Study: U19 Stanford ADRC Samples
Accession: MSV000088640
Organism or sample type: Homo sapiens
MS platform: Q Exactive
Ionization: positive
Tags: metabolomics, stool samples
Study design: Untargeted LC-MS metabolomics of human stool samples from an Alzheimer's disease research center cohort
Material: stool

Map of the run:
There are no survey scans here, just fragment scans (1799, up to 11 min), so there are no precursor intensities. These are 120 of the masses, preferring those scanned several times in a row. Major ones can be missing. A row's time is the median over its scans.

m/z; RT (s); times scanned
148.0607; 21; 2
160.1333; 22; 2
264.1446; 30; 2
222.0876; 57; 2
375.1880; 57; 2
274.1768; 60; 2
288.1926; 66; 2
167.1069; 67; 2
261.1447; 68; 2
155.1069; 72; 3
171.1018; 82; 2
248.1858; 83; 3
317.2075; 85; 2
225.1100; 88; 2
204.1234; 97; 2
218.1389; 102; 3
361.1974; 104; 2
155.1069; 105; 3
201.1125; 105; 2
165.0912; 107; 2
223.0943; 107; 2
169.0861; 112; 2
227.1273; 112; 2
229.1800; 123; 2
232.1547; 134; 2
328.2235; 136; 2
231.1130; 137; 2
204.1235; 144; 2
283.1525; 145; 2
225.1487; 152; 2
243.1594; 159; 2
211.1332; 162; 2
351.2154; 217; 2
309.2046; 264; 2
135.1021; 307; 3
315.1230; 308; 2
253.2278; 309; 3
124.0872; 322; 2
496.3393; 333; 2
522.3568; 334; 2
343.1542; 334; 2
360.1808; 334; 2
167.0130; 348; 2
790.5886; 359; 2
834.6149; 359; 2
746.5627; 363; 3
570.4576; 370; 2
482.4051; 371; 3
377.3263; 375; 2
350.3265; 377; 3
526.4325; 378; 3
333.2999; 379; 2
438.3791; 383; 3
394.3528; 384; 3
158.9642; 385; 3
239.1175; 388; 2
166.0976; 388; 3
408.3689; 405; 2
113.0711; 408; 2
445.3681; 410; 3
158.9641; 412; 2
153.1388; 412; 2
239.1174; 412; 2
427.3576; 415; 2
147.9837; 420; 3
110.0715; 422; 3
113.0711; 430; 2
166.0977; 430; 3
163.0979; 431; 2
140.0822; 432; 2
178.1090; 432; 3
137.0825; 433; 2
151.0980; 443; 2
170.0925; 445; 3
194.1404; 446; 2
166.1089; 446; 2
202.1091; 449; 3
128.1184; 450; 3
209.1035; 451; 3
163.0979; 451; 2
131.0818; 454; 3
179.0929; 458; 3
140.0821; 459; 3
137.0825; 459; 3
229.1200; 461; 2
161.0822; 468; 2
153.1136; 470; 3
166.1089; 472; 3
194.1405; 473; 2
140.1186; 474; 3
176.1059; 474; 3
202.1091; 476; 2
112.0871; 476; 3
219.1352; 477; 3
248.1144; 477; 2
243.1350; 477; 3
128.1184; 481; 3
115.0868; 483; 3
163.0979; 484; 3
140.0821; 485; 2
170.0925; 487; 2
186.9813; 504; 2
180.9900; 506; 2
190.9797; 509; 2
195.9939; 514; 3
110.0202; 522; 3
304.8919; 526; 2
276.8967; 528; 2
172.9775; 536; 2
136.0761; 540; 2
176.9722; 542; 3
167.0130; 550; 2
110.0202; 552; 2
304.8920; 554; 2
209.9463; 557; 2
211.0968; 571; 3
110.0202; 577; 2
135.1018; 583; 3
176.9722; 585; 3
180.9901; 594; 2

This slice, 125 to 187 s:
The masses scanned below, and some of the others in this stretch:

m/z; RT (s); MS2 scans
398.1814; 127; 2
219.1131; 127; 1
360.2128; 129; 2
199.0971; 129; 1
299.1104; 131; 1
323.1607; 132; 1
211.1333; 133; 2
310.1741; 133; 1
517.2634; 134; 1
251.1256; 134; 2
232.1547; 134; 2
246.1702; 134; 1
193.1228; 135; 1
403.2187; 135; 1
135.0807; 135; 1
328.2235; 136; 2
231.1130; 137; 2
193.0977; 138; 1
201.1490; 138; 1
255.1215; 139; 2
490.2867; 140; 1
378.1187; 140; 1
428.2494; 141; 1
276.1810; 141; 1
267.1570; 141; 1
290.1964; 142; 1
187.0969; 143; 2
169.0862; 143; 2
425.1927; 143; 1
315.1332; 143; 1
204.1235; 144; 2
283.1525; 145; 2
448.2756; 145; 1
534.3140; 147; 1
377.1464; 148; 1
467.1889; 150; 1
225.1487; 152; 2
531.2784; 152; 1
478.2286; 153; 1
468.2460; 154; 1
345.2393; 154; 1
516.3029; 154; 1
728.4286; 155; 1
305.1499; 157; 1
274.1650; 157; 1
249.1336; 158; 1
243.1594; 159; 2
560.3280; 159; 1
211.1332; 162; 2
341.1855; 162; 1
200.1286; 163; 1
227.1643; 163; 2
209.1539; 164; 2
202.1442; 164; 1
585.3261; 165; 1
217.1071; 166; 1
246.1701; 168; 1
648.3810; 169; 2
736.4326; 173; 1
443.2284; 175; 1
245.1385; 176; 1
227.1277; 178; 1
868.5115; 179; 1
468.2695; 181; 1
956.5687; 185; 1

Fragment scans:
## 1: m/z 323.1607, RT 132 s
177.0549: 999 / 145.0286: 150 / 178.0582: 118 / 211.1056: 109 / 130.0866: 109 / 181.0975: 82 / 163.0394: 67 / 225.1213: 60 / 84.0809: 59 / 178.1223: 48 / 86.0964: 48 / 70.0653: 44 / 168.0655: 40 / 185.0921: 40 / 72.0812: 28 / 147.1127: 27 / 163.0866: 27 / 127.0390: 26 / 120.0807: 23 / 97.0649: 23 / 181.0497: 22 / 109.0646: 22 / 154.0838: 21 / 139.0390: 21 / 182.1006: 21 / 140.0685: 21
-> C16H23N2O5+; most likely C16H22N2O5 as [M+H]+. No structure assigned.
Fragment ions: 70.0653: C4H8N+; 84.0809: C5H10N+; 86.0964: C5H12N+; 130.0866: C6H12NO2+ (loss of C10H11NO3); 145.0286: C9H5O2+ (loss of C7H18N2O3); 163.0394: C9H7O3+ (loss of C7H16N2O2); 168.0655: C8H10NO3+ (loss of C8H13NO2); 177.0549: C10H9O3+ (loss of C6H14N2O2); 178.1223: C11H16NO+ (loss of C5H7NO4); 181.0975: C9H13N2O2+ (loss of C7H10O3)
Candidates for C16H22N2O5 [M+H]+, with the chance of each: 0.13 COc1cc(C=CC(=O)NC(CCCCN)C(=O)O)ccc1O (in silico); 0.03 Feruloyl lysine, COc1cc(C=CC(=O)NCCCCC(N)C(=O)O)ccc1O (in silico); 0.84 none of these

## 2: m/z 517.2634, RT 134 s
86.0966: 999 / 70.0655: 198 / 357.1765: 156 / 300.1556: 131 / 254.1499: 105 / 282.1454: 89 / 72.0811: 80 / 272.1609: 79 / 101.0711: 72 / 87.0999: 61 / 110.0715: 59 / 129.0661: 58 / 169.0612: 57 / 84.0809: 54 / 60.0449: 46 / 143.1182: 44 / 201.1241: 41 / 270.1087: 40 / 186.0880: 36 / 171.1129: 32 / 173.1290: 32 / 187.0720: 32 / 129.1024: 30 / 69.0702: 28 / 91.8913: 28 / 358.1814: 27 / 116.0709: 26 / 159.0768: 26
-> Ion formula probably C21H37N6O9+. The call may need more than this one scan.
Fragment ions: 60.0449: C2H6NO+; 70.0655: C4H8N+; 72.0811: C4H10N+; 84.0809: C5H10N+; 86.0966: C5H12N+; 101.0711: C4H9N2O+; 110.0715: C5H8N3+; 129.0661: C5H9N2O2+; 143.1182: C7H15N2O+; 169.0612: C7H9N2O3+; 201.1241: C9H17N2O3+; 254.1499: C12H20N3O3+; 272.1609: C12H22N3O4+; 282.1454: C13H20N3O4+; 300.1556: C13H22N3O5+; 357.1765: C15H25N4O6+ (loss of C6H12N2O3)

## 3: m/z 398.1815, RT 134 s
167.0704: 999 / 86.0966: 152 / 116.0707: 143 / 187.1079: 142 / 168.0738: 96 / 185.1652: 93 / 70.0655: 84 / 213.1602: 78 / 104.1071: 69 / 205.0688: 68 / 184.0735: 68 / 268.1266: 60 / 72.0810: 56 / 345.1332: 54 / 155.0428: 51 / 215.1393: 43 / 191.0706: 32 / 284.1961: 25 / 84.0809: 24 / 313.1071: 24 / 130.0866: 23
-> C19H28NO8+; most likely C19H24O8 as [M+NH4]+. No structure assigned.
Fragment ions: 167.0704: C9H11O3+; 345.1332: C19H21O6+ (loss of 2 H2O + NH3)
Candidates for C19H24O8 [M+NH4]+, with the chance of each: 0.08 1,2-bis(4-hydroxy-3,5-dimethoxyphenyl)propane-1,3-diol, COc1cc(C(O)C(CO)c2cc(OC)c(O)c(OC)c2)cc(OC)c1O; 0.05 COc1cc(CO)ccc1OC(CO)C(O)c1cc(OC)c(O)c(OC)c1; 0.87 none of these

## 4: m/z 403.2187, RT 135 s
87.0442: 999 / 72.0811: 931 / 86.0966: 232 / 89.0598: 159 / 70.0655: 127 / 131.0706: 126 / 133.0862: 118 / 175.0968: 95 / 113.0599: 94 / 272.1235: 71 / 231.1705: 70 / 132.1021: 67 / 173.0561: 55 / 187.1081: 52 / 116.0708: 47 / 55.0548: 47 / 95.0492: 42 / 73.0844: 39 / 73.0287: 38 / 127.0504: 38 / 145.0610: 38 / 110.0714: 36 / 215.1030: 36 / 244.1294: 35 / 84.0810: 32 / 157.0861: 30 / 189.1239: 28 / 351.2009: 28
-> Small ions: 173.0561 C6H9N2O4+, 133.0862 C6H13O3+, 132.1021 C6H14NO2+, 131.0706 C6H11O3+, 113.0599 C6H9O2+, 89.0598 C4H9O2+, 87.0442 C4H7O2+, 86.0966 C5H12N+, 72.0811 C4H10N+, 70.0655 C4H8N+. Possible markers: 89.0598 (polyethylene glycol unit), 86.0966 (leucine or isoleucine immonium). Formula candidates: C17H31N4O7+, score 0.27. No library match.

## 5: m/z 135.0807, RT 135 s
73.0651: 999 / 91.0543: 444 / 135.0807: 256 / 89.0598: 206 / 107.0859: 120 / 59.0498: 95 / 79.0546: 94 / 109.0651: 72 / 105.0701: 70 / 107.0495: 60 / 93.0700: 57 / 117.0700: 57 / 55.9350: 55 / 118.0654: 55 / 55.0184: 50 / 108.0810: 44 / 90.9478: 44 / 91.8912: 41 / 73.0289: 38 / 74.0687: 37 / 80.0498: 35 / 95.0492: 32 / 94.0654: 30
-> The ion is C9H11O+.

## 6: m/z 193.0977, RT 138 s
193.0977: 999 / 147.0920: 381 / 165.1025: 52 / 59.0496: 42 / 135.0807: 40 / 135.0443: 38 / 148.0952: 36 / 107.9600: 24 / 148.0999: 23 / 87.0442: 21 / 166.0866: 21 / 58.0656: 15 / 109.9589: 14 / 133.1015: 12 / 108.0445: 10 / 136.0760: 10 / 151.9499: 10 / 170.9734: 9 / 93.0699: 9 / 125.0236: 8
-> C10H13N2O2+; most likely C10H12N2O2 as [M+H]+. No structure assigned.
Fragment ions: 59.0496: C3H7O+ (loss of C7H6N2O); 87.0442: C4H7O2+ (loss of C6H6N2); 135.0443: C8H7O2+ (loss of C2H6N2); 135.0807: C9H11O+ (loss of CH2N2O); 147.0920: C9H11N2+ (loss of CH2O2); 165.1025: C9H13N2O+ (loss of CO); 166.0866: C9H12NO2+ (loss of HCN); 193.0977: C10H13N2O2+ (precursor)

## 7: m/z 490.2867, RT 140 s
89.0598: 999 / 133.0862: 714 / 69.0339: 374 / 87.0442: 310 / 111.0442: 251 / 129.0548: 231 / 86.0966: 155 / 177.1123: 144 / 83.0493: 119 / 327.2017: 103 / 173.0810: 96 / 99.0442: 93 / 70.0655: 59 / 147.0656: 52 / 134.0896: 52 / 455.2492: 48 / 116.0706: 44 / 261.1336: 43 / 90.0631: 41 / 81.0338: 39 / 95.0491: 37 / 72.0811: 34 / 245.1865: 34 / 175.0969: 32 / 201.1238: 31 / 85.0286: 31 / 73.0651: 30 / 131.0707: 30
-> C20H44NO12+; most likely C20H40O12 as [M+NH4]+. No structure assigned. Class: Organooxygen compounds.
Fragment ions: 69.0339: C4H5O+; 83.0493: C5H7O+; 87.0442: C4H7O2+; 89.0598: C4H9O2+; 99.0442: C5H7O2+; 111.0442: C6H7O2+; 129.0548: C6H9O3+; 133.0862: C6H13O3+; 147.0656: C6H11O4+; 173.0810: C8H13O4+; 177.1123: C8H17O4+; 261.1336: C12H21O6+; 327.2017: C14H31O8+ (loss of C6H13NO4); 455.2492: C20H39O11+ (loss of H2O + NH3)

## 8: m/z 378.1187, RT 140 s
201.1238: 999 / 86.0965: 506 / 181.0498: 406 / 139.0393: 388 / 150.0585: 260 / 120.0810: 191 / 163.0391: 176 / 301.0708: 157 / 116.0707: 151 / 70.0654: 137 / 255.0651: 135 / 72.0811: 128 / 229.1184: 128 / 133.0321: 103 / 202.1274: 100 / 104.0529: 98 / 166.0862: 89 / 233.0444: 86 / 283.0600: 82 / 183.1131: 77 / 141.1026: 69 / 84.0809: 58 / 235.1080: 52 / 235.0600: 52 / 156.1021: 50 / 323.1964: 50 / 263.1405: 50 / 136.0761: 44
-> The ion is C18H20NO8+.
Fragment ions: 139.0393: C7H7O3+; 156.1021: C8H14NO2+; 163.0391: C9H7O3+; 166.0862: C9H12NO2+; 181.0498: C9H9O4+ (loss of C9H11NO4); 233.0444: C12H9O5+ (loss of C6H11NO3); 235.0600: C12H11O5+ (loss of C6H9NO3); 255.0651: C15H11O4+ (loss of C3H9NO4); 283.0600: C16H11O5+; 301.0708: C16H13O6+ (loss of C2H7NO2)

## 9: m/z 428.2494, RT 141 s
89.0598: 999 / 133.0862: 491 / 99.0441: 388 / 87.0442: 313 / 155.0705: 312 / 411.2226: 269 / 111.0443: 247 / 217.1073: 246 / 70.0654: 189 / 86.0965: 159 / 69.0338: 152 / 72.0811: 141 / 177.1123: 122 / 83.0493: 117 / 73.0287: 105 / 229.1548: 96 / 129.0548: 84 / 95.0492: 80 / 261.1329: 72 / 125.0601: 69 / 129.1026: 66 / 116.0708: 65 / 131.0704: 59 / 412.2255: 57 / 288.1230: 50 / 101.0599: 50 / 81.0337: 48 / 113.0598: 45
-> The ion is C18H38NO10+.
Fragment ions: 69.0338: C4H5O+; 73.0287: C3H5O2+; 81.0337: C5H5O+; 83.0493: C5H7O+; 87.0442: C4H7O2+; 89.0598: C4H9O2+; 95.0492: C6H7O+; 99.0441: C5H7O2+; 101.0599: C5H9O2+; 111.0443: C6H7O2+; 113.0598: C6H9O2+; 125.0601: C7H9O2+; 129.0548: C6H9O3+; 131.0704: C6H11O3+; 133.0862: C6H13O3+; 155.0705: C8H11O3+; 177.1123: C8H17O4+; 217.1073: C10H17O5+; 411.2226: C18H35O10+ (loss of NH3)

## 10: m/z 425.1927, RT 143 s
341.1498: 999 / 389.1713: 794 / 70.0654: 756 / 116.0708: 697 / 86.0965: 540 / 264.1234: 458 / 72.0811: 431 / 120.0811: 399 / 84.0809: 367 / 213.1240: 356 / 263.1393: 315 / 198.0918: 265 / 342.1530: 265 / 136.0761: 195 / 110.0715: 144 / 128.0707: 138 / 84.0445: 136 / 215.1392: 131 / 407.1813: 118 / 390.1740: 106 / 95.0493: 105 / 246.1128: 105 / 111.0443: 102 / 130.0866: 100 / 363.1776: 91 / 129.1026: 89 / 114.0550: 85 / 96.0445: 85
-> C20H29N2O8+; most likely C20H28N2O8 as [M+H]+. No structure assigned. Class: Carboxylic acids and derivatives.
Fragment ions: 70.0654: C4H8N+; 72.0811: C4H10N+; 84.0445: C4H6NO+; 84.0809: C5H10N+; 86.0965: C5H12N+; 95.0493: C6H7O+; 96.0445: C5H6NO+; 111.0443: C6H7O2+; 114.0550: C5H8NO2+; 116.0708: C5H10NO2+; 120.0811: C8H10N+; 128.0707: C6H10NO2+; 129.1026: C6H13N2O+; 130.0866: C6H12NO2+; 136.0761: C8H10NO+; 198.0918: C13H12NO+; 213.1240: C10H17N2O3+; 215.1392: C10H19N2O3+; 246.1128: C14H16NO3+ (loss of C6H13NO5); 263.1393: C14H19N2O3+ (loss of C6H10O5); 264.1234: C14H18NO4+ (loss of C6H11NO4); 341.1498: C19H21N2O4+; 389.1713: C20H25N2O6+ (loss of 2 H2O); 407.1813: C20H27N2O7+ (loss of H2O)
Candidates for C20H28N2O8 [M+H]+, with the chance of each: 0.12 O=C(CNC(Cc1ccccc1)C(=O)N1CCCC1C(=O)O)C(O)C(O)C(O)CO (in silico); 0.04 O=C(O)C1CCCN1C(=O)C(Cc1ccccc1)NCC1(O)OC(CO)C(O)C1O (in silico); 0.84 none of these

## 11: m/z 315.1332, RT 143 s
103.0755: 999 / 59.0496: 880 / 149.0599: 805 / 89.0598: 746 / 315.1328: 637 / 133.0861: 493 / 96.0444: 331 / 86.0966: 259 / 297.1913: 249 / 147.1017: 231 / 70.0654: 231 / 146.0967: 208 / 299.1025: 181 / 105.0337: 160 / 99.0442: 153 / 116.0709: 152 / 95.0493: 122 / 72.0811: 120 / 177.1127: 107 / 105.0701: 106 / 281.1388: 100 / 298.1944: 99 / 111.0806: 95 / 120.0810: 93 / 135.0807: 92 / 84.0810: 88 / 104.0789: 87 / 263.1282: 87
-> C17H19N2O4+; most likely C17H18N2O4 as [M+H]+. No structure assigned. A better scan would help confirm this.
Fragment ions: 59.0496: C3H7O+; 70.0654: C4H8N+; 72.0811: C4H10N+; 84.0810: C5H10N+; 86.0966: C5H12N+; 95.0493: C6H7O+; 96.0444: C5H6NO+; 99.0442: C5H7O2+; 103.0755: C5H11O2+; 105.0337: C7H5O+; 105.0701: C8H9+; 111.0806: C7H11O+; 116.0709: C5H10NO2+ (loss of C12H9NO2); 120.0810: C8H10N+ (loss of C9H9NO4); 135.0807: C9H11O+ (loss of C8H8N2O3); 146.0967: C10H12N+ (loss of C7H7NO4); 149.0599: C9H9O2+ (loss of C8H10N2O2); 299.1025: C16H15N2O4+ (loss of CH4); 315.1328: C17H19N2O4+ (precursor)

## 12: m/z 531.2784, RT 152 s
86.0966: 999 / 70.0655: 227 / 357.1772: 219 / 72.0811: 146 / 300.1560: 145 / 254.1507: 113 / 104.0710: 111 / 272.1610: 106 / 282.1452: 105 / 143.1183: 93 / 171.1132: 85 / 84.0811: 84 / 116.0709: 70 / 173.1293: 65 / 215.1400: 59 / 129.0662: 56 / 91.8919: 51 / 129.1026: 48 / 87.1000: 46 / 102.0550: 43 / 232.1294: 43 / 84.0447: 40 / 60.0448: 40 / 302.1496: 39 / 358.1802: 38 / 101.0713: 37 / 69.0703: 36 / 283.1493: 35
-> Ion formula probably C22H39N6O9+. The call may need more than this one scan.
Fragment ions: 70.0655: C4H8N+; 72.0811: C4H10N+; 84.0811: C5H10N+; 86.0966: C5H12N+; 102.0550: C4H8NO2+; 104.0710: C4H10NO2+; 116.0709: C5H10NO2+; 129.0662: C5H9N2O2+; 129.1026: C6H13N2O+; 143.1183: C7H15N2O+; 171.1132: C8H15N2O2+; 173.1293: C8H17N2O2+; 215.1400: C10H19N2O3+; 232.1294: C9H18N3O4+; 254.1507: C12H20N3O3+; 272.1610: C12H22N3O4+; 282.1452: C13H20N3O4+; 300.1560: C13H22N3O5+; 357.1772: C15H25N4O6+ (loss of C7H14N2O3)

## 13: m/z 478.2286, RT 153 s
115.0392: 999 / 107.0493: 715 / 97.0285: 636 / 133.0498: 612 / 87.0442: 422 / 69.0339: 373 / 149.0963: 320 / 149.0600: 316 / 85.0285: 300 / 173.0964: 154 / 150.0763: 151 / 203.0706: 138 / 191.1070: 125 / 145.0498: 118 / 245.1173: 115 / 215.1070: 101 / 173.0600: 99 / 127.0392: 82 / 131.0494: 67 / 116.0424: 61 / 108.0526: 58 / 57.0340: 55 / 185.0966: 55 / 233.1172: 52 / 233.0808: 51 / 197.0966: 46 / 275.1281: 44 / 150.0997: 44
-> [M+NH4]+ of C21H32O11; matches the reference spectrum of CC(CCc1ccc(O)cc1)OC1OC(COC2OCC(O)(CO)C2O)C(O)C(O)C1O. Isomers are not excluded.
Fragment ions: 57.0340: C3H5O+; 69.0339: C4H5O+; 85.0285: C4H5O2+; 87.0442: C4H7O2+; 97.0285: C5H5O2+; 107.0493: C7H7O+; 115.0392: C5H7O3+; 127.0392: C6H7O3+; 131.0494: C9H7O+; 133.0498: C5H9O4+; 145.0498: C6H9O4+; 149.0600: C9H9O2+; 149.0963: C10H13O+; 150.0763: C5H12NO4+; 173.0600: C11H9O2+; 173.0964: C12H13O+; 185.0966: C13H13O+; 191.1070: C12H15O2+; 197.0966: C14H13O+; 203.0706: C12H11O3+; 215.1070: C14H15O2+; 233.0808: C13H13O4+; 233.1172: C14H17O3+; 245.1173: C15H17O3+

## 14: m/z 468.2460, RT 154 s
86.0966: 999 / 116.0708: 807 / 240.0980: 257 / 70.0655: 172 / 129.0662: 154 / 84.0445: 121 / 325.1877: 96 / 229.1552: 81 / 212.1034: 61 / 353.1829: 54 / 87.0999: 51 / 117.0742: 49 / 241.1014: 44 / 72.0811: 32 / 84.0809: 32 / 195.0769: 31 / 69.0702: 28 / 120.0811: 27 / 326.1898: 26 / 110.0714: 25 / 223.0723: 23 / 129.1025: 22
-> C21H34N5O7+; most likely C21H33N5O7 as [M+H]+. No structure assigned. Class: Polypeptides.
Fragment ions: 70.0655: C4H8N+; 84.0445: C4H6NO+; 86.0966: C5H12N+; 116.0708: C5H10NO2+; 129.0662: C5H9N2O2+; 212.1034: C9H14N3O3+; 229.1552: C11H21N2O3+; 240.0980: C10H14N3O4+; 325.1877: C15H25N4O4+ (loss of C6H9NO3); 353.1829: C16H25N4O5+ (loss of C5H9NO2)
Candidates for C21H33N5O7 [M+H]+, with the chance of each: 0.19 CCC(C)C(NC(=O)C(CCC(N)=O)NC(=O)C1CCC(=O)N1)C(=O)N1CCCC1C(=O)O (in silico); 0.81 none of these

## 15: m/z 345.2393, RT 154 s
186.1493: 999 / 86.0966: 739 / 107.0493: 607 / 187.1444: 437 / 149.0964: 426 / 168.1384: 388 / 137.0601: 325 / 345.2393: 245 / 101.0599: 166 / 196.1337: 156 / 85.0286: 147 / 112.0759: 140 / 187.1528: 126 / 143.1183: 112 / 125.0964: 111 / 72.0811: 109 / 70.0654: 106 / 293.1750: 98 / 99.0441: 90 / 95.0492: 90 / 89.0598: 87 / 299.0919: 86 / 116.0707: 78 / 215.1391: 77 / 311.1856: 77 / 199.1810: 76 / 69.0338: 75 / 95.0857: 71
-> C17H33N2O5+; most likely C17H32N2O5 as [M+H]+. No structure assigned. Class: Carboxylic acids and derivatives.
Fragment ions: 69.0338: C4H5O+; 70.0654: C4H8N+; 72.0811: C4H10N+; 85.0286: C4H5O2+; 86.0966: C5H12N+; 95.0492: C6H7O+; 95.0857: C7H11+; 99.0441: C5H7O2+; 101.0599: C5H9O2+; 107.0493: C7H7O+; 112.0759: C6H10NO+; 116.0707: C5H10NO2+; 125.0964: C8H13O+; 137.0601: C8H9O2+; 143.1183: C7H15N2O+; 149.0964: C10H13O+; 168.1384: C10H18NO+ (loss of C7H15NO4); 186.1493: C10H20NO2+ (loss of C7H13NO3); 187.1444: C9H19N2O2+ (loss of C8H14O3); 196.1337: C11H18NO2+ (loss of C6H15NO3); 199.1810: C11H23N2O+ (loss of C6H10O4); 215.1391: C10H19N2O3+ (loss of C7H14O2); 345.2393: C17H33N2O5+ (precursor)

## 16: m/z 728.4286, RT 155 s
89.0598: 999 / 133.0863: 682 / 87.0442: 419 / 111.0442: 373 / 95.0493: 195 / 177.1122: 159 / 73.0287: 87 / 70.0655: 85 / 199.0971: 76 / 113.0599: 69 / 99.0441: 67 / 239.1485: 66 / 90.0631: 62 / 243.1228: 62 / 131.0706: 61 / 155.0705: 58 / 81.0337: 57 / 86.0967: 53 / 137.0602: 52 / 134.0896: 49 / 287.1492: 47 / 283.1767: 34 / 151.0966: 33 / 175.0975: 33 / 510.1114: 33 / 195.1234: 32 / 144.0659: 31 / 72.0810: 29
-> Small ions: 155.0705 C8H11O3+, 137.0602 C8H9O2+, 133.0863 C6H13O3+, 131.0706 C6H11O3+, 113.0599 C6H9O2+, 111.0442 C6H7O2+, 99.0441 C5H7O2+, 95.0493 C6H7O+, 89.0598 C4H9O2+, 87.0442 C4H7O2+, 86.0967 C5H12N+, 81.0337 C5H5O+, 73.0287 C3H5O2+, 70.0655 C4H8N+. Possible markers: 133.0863 (polyethylene glycol unit), 89.0598 (polyethylene glycol unit). Formula: undetermined. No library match.

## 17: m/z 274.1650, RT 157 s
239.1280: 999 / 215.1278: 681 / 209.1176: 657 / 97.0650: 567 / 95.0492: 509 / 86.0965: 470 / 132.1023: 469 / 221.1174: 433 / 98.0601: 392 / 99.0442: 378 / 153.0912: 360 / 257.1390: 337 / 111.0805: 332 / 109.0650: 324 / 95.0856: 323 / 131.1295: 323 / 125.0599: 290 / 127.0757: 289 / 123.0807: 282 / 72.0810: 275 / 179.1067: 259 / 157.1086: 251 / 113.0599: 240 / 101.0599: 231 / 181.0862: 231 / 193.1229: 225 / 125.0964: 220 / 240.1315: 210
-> Ion formula probably C13H24NO5+.
Fragment ions: 72.0810: C4H10N+; 86.0965: C5H12N+ (loss of C8H12O5); 95.0492: C6H7O+ (loss of C7H17NO4); 95.0856: C7H11+ (loss of C6H13NO5); 97.0650: C6H9O+ (loss of C7H15NO4); 98.0601: C5H8NO+ (loss of C8H16O4); 99.0442: C5H7O2+ (loss of C8H17NO3); 101.0599: C5H9O2+ (loss of C8H15NO3); 109.0650: C7H9O+ (loss of C6H15NO4); 111.0805: C7H11O+ (loss of C6H13NO4); 113.0599: C6H9O2+ (loss of C7H15NO3); 123.0807: C8H11O+ (loss of C5H13NO4); 125.0599: C7H9O2+ (loss of C6H15NO3); 125.0964: C8H13O+ (loss of C5H11NO4); 127.0757: C7H11O2+ (loss of C6H13NO3); 132.1023: C6H14NO2+ (loss of C7H10O3); 153.0912: C9H13O2+ (loss of C4H11NO3); 179.1067: C11H15O2+; 181.0862: C10H13O3+; 193.1229: C12H17O2+; 209.1176: C12H17O3+; 215.1278: C11H19O4+ (loss of C2H5NO); 221.1174: C13H17O3+ (loss of 2 H2O + NH3); 239.1280: C13H19O4+ (loss of H2O + NH3); 257.1390: C13H21O5+ (loss of NH3)

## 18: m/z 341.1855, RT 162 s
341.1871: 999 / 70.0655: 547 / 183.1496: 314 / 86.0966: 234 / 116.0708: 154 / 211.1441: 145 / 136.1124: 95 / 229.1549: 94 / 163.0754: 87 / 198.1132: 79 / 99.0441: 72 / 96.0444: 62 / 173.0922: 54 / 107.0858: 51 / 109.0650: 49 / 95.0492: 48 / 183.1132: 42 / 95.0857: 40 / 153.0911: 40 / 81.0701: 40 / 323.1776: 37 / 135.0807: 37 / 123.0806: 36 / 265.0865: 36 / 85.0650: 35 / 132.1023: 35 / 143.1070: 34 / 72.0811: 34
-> Formula candidates: C20H25N2O3+, score 0.85. Top candidate: [M+H]+ of C20H24N2O3. Under C20H25N2O3+: assigned ions: 211.1441 C11H19N2O2+, 198.1132 C10H16NO3+, 183.1496 C10H19N2O+, 183.1132 C9H15N2O2+, 173.0922 C7H13N2O3+, 163.0754 C10H11O2+, 153.0911 C9H13O2+, 143.1070 C8H15O2+, 136.1124 C9H14N+, 135.0807 C9H11O+, 132.1023 C6H14NO2+, 123.0806 C8H11O+, 116.0708 C5H10NO2+, 109.0650 C7H9O+, 107.0858 C8H11+, 99.0441 C5H7O2+, 96.0444 C5H6NO+, 95.0857 C7H11+, 95.0492 C6H7O+, 86.0966 C5H12N+, 85.0650 C5H9O+, 81.0701 C6H9+, 72.0811 C4H10N+, 70.0655 C4H8N+. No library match.

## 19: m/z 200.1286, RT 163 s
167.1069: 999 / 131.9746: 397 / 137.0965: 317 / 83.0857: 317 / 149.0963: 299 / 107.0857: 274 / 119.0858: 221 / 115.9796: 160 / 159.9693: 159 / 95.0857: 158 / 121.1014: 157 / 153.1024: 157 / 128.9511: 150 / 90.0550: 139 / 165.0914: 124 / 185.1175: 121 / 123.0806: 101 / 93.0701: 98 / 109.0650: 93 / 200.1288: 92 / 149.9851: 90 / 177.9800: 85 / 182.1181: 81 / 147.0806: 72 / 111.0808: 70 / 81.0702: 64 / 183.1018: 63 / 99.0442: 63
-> The ion is C10H18NO3+.

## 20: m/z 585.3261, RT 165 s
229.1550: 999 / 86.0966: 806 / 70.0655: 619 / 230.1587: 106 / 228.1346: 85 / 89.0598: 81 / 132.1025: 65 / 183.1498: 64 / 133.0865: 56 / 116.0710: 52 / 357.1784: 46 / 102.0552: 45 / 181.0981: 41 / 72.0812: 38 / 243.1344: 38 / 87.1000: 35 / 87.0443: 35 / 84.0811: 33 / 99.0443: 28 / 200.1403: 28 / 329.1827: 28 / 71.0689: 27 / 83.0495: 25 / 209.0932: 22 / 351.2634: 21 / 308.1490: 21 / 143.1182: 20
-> C26H45N6O9+; most likely C26H44N6O9 as [M+H]+. No structure assigned.
Fragment ions: 70.0655: C4H8N+; 86.0966: C5H12N+; 89.0598: C4H9O2+; 102.0552: C4H8NO2+; 116.0710: C5H10NO2+; 132.1025: C6H14NO2+; 133.0865: C6H13O3+; 181.0981: C9H13N2O2+; 183.1498: C10H19N2O+; 228.1346: C10H18N3O3+; 229.1550: C11H21N2O3+; 357.1784: C15H25N4O6+

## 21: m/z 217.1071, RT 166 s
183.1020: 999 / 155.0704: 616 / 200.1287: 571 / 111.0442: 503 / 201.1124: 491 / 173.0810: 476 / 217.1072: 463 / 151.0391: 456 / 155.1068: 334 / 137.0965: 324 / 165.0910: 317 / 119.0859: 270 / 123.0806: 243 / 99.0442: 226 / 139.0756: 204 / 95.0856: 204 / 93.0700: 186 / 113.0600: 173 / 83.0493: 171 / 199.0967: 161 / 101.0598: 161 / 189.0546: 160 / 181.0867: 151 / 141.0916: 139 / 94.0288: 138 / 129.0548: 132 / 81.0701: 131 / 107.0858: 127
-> C10H17O5+; most likely C10H16O5 as [M+H]+. No structure assigned.
Fragment ions: 81.0701: C6H9+ (loss of C4H8O5); 83.0493: C5H7O+ (loss of C5H10O4); 93.0700: C7H9+ (loss of C3H8O5); 95.0856: C7H11+ (loss of C3H6O5); 99.0442: C5H7O2+ (loss of C5H10O3); 101.0598: C5H9O2+ (loss of C5H8O3); 107.0858: C8H11+ (loss of C2H6O5); 111.0442: C6H7O2+ (loss of C4H10O3); 113.0600: C6H9O2+ (loss of C4H8O3); 119.0859: C9H11+; 123.0806: C8H11O+ (loss of C2H6O4); 129.0548: C6H9O3+ (loss of C4H8O2); 137.0965: C9H13O+ (loss of CH4O4); 139.0756: C8H11O2+ (loss of C2H6O3); 141.0916: C8H13O2+ (loss of C2H4O3); 151.0391: C8H7O3+; 155.0704: C8H11O3+ (loss of C2H6O2); 155.1068: C9H15O2+ (loss of CH2O3); 173.0810: C8H13O4+ (loss of C2H4O); 181.0867: C10H13O3+ (loss of 2 H2O); 199.0967: C10H15O4+ (loss of H2O); 217.1072: C10H17O5+ (precursor)
Candidates, with the chance of each: 0.10 Lactone G (AA-DEG), O=C1CCCCC(=O)OCCOCCO1 as [M+H]+; 0.05 bis(2-hydroxyethyl) hexanedioate, O=C(CCCCC(=O)OCCO)OCCO as [M+H-H2O]+; 0.85 none of these

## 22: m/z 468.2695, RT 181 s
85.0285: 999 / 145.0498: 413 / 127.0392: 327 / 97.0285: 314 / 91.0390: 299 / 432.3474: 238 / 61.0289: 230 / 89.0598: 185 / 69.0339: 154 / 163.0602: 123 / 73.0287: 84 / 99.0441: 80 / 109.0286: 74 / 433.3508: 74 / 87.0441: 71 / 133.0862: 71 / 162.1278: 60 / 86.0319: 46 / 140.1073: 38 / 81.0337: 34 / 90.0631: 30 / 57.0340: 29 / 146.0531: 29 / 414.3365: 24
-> Small ions: 162.1278 C11H16N+, 145.0498 C6H9O4+, 133.0862 C6H13O3+, 127.0392 C6H7O3+, 109.0286 C6H5O2+, 99.0441 C5H7O2+, 97.0285 C5H5O2+, 91.0390 C3H7O3+, 89.0598 C4H9O2+, 87.0441 C4H7O2+, 85.0285 C4H5O2+, 73.0287 C3H5O2+, 69.0339 C4H5O+, 61.0289 C2H5O2+. Possible markers: 89.0598 (polyethylene glycol unit). Formula: undetermined. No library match.

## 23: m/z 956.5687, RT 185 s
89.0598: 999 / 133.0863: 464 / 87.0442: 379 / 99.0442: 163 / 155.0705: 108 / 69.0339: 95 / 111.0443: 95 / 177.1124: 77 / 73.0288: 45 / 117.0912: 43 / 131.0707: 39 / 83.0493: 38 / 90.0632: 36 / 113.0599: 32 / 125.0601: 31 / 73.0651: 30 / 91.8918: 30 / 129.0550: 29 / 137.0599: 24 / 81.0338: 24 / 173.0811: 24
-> Ion formula probably C42H86NO22+.
Fragment ions: 69.0339: C4H5O+; 73.0288: C3H5O2+; 87.0442: C4H7O2+; 89.0598: C4H9O2+; 99.0442: C5H7O2+; 111.0443: C6H7O2+; 117.0912: C6H13O2+; 133.0863: C6H13O3+; 155.0705: C8H11O3+; 177.1124: C8H17O4+
Candidates for C42H82O22 [M+NH4]+, with the chance of each: 0.11 OCCOCCOCCOCCOCCOCCOCCOCCOCCOC1COC2C(OCCOCCOCCOCCOCCOCCOCCOCCOCCO)COC12 (in silico); 0.89 none of these

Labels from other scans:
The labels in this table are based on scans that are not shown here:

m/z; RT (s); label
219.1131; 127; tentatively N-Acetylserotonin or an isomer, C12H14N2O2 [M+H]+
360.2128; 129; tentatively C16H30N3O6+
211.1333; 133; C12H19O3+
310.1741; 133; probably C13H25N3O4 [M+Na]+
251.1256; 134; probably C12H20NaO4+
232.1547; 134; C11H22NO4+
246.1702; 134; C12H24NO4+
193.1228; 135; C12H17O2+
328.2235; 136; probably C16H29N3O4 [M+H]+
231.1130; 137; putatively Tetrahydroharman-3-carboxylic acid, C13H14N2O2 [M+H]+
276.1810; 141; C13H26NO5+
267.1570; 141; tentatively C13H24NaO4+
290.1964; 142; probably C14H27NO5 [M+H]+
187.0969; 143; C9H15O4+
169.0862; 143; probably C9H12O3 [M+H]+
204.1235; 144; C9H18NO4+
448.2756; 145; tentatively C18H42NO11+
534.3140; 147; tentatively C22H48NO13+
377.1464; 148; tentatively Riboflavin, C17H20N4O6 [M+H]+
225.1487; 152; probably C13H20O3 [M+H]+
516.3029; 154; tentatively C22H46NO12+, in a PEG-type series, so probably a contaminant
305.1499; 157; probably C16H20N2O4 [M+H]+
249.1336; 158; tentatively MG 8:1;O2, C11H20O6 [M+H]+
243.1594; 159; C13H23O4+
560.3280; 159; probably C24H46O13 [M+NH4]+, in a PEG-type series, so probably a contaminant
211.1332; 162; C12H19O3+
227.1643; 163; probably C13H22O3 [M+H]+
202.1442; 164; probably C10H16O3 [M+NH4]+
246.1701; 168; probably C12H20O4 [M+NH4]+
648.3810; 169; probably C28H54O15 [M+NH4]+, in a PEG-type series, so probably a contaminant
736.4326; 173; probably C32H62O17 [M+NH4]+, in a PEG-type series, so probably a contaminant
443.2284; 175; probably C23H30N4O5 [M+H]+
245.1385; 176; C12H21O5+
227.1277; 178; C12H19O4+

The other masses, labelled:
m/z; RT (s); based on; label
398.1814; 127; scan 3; probably C19H24O8 [M+NH4]+
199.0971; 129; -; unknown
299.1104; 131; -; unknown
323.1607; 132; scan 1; probably C16H22N2O5 [M+H]+
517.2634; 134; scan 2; tentatively C21H37N6O9+
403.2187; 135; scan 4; unknown
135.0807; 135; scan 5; probably C9H11O+
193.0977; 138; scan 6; probably C10H12N2O2 [M+H]+
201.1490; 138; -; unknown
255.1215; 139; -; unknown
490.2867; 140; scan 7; probably C20H40O12 [M+NH4]+
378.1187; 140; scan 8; C18H20NO8+
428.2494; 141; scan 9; C18H38NO10+, in a PEG-type series, so probably a contaminant
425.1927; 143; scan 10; probably C20H28N2O8 [M+H]+
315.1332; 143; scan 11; probably C17H18N2O4 [M+H]+
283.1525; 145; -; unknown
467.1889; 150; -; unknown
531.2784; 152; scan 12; tentatively C22H39N6O9+
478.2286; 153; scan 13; putatively CC(CCc1ccc(O)cc1)OC1OC(COC2OCC(O)(CO)C2O)C(O)C(O)C1O or an isomer, C21H32O11 [M+NH4]+
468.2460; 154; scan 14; probably C21H33N5O7 [M+H]+
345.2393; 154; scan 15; probably C17H32N2O5 [M+H]+
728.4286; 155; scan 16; unknown
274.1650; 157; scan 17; tentatively C13H24NO5+
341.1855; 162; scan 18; unknown
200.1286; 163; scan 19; probably C10H18NO3+
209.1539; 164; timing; probably [M+H-H2O]+ of the molecule that gives 227.1643 (C13H22O3)
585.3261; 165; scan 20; probably C26H44N6O9 [M+H]+
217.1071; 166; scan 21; probably C10H16O5 [M+H]+
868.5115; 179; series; probably an ethoxylated polymer, one of a series with steps of C2H4O
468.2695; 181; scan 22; unknown
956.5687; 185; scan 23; tentatively C42H86NO22+

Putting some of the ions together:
- At 163 s, 2 masses probably come from one molecule, C13H22O3: 227.1643 [M+H]+ and 209.1539 [M+H-H2O]+.